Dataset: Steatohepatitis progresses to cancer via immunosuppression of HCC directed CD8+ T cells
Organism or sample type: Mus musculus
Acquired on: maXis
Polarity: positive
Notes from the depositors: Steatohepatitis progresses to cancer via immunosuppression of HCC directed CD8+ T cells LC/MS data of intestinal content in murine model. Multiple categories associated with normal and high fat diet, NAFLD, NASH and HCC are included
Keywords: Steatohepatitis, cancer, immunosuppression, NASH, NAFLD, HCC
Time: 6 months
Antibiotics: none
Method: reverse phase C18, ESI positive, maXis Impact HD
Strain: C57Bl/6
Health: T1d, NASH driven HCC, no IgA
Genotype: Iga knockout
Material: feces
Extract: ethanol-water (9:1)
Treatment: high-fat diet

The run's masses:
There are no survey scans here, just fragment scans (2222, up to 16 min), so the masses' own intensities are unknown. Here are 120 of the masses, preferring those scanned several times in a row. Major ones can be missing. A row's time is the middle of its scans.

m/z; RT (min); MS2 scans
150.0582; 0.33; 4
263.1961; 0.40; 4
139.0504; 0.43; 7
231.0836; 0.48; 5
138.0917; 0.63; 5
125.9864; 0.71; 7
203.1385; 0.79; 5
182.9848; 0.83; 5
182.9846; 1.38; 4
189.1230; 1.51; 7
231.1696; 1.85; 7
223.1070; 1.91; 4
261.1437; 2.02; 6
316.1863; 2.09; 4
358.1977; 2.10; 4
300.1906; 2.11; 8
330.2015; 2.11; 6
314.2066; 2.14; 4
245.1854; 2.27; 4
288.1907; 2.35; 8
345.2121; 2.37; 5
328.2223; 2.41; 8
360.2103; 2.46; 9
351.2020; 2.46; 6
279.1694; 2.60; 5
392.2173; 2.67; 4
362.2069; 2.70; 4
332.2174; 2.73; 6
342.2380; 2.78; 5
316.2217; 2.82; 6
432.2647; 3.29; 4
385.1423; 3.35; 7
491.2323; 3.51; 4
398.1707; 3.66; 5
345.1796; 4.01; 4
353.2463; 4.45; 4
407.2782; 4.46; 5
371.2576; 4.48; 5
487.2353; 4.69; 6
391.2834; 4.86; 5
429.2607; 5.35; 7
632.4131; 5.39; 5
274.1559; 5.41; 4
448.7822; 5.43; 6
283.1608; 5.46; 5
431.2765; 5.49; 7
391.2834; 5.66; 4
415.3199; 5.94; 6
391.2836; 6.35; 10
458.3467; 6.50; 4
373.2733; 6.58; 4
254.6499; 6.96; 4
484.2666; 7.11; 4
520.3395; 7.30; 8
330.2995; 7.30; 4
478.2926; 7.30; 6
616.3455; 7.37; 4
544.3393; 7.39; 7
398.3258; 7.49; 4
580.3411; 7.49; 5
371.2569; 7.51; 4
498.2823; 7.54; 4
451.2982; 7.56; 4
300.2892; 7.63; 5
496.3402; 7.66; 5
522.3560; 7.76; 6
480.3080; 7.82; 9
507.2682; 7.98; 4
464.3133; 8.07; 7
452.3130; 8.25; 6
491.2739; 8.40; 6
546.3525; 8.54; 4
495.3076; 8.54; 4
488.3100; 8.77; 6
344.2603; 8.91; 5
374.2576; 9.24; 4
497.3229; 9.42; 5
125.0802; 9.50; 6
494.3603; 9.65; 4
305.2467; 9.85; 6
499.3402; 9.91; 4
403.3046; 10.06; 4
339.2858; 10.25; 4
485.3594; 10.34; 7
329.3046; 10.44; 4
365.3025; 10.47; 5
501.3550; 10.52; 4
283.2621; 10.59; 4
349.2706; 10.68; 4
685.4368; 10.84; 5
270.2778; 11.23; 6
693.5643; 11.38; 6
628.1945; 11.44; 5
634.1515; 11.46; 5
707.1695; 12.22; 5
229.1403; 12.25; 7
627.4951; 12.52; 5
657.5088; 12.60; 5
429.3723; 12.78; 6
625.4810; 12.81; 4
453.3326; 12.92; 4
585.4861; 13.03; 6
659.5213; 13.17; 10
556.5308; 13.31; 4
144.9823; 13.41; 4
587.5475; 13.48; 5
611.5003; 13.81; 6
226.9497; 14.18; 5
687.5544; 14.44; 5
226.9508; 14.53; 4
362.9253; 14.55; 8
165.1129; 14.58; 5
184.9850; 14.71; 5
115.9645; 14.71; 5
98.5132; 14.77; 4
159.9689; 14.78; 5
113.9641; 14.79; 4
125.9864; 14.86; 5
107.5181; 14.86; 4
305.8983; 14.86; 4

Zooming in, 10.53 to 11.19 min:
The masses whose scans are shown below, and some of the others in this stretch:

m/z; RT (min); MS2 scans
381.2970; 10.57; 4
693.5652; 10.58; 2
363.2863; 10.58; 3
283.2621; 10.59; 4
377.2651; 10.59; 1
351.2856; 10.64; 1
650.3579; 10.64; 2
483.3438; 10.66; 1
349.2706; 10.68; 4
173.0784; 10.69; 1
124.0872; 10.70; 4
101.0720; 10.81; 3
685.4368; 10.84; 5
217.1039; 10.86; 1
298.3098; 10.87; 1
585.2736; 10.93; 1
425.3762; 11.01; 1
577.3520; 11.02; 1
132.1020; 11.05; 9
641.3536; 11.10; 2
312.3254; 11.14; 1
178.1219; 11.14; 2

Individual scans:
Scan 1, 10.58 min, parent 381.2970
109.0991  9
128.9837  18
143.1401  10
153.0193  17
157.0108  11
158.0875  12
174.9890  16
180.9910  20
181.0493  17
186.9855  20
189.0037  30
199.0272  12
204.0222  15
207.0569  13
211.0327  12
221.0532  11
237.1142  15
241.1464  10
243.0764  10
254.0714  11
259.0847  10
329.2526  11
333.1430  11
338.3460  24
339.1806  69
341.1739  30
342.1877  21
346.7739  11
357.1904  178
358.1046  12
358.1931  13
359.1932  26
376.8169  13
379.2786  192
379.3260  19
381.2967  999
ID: Tentative composition C21H42NaO4+. A better scan would help confirm this.

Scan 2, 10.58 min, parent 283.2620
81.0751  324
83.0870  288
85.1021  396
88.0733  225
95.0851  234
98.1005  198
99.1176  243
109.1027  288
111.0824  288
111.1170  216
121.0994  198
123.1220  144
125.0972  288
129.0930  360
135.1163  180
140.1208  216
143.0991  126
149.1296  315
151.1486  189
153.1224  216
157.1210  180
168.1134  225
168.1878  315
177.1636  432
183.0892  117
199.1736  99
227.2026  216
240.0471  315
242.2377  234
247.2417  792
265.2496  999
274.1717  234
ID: Composition C18H35O2+; not identified further.

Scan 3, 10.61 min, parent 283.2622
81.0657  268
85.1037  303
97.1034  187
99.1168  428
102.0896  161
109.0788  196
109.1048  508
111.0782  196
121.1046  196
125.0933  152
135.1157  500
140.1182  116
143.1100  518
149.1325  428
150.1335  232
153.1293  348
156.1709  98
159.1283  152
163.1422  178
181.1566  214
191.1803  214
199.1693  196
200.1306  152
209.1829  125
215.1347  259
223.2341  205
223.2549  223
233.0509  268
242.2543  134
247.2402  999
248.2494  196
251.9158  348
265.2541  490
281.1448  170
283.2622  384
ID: Composition C18H35O2+; not identified further. Some main peaks are unassigned, so the spectrum may be mixed.

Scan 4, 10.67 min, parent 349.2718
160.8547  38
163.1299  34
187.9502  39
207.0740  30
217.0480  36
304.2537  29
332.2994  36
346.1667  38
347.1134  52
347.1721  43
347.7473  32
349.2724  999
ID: Tentative composition C22H37O3+. A better scan would help confirm this.

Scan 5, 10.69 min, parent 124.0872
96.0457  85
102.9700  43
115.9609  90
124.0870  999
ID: Tentative composition C6H10N3+. A better scan would help confirm this.

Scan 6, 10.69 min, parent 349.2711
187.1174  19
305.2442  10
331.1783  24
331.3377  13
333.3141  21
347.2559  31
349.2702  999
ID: Composition C20H38NaO3+; not identified further. Another ion of the same compound would help confirm this.

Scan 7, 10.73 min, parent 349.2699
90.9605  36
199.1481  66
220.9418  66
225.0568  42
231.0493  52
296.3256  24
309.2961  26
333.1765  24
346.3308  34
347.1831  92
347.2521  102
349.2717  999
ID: Tentative composition C20H38NaO3+. Another ion of the same compound would help confirm this.

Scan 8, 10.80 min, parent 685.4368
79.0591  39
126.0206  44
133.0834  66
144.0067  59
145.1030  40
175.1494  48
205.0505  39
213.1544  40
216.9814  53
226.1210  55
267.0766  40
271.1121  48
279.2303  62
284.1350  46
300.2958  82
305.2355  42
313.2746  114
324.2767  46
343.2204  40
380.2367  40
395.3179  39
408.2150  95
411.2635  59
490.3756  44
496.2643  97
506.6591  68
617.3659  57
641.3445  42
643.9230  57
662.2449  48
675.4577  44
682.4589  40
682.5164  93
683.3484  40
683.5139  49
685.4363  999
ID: Tentative composition C42H63NaO4P+. Another ion of the same compound would help confirm this.

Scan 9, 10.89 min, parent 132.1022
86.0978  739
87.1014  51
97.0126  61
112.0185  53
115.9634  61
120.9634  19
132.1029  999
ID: Tentative composition C6H14NO2+. A better scan would help confirm this.

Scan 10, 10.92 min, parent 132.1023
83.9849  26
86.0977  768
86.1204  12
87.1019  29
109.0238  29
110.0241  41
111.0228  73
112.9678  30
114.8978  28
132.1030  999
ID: Tentative composition C6H14NO2+. A better scan would help confirm this.

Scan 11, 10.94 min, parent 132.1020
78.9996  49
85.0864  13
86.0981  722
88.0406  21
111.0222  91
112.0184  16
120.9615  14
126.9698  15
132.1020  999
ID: Composition C6H14NO2+; not identified further. A better scan would help confirm this.

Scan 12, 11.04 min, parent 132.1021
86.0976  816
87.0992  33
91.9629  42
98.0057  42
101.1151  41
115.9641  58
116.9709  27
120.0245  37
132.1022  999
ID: Composition C6H14NO2+; not identified further. A better scan would help confirm this.

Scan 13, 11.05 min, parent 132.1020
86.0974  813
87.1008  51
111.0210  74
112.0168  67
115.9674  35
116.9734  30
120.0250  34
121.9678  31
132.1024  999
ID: Tentative composition C6H14NO2+. A better scan would help confirm this.

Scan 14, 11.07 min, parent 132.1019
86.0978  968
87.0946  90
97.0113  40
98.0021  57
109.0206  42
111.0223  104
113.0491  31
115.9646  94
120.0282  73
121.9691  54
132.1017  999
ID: Composition C6H14NO2+; not identified further. A better scan would help confirm this.

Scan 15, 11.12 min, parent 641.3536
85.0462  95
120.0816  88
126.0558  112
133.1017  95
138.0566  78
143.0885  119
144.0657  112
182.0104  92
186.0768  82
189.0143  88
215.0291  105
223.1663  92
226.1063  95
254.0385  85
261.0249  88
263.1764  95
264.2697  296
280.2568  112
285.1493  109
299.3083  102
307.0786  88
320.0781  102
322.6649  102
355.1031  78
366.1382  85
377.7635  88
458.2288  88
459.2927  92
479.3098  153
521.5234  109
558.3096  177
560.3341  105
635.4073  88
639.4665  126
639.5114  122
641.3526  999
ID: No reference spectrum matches. No confident formula. Small ions: 144.0657 C6H10NO3+, 133.1017 C10H13+.

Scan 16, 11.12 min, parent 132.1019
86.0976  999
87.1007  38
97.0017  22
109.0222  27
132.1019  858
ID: Tentative composition C6H14NO2+. A better scan would help confirm this.

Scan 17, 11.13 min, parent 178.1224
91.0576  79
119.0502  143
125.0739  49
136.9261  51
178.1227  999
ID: Composition C11H16NO+; not identified further.

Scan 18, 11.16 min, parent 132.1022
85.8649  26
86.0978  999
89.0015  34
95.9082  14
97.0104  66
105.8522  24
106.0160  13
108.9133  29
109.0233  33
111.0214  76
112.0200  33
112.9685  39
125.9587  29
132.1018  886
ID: Tentative composition C6H14NO2+. A better scan would help confirm this.

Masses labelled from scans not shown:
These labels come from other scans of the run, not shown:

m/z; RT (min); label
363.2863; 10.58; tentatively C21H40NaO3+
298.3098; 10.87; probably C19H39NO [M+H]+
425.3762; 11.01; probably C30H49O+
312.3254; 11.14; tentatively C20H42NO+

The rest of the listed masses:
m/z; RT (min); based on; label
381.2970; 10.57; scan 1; tentatively C21H42NaO4+
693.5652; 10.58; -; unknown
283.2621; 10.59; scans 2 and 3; probably C18H35O2+
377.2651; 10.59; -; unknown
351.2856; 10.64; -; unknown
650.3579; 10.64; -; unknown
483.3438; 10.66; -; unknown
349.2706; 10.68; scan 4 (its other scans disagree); tentatively C22H37O3+
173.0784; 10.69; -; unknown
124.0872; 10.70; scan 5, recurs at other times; tentatively C6H10N3+ (perhaps background, or a peak's tail)
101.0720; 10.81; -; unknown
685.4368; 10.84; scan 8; tentatively C42H63NaO4P+
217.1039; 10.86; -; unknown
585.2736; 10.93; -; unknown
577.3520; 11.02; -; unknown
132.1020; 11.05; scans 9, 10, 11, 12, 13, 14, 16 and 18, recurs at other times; tentatively C6H14NO2+ (perhaps background, or a peak's tail)
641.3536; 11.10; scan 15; unknown
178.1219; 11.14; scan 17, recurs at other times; probably C11H16NO+ (perhaps background, or a peak's tail)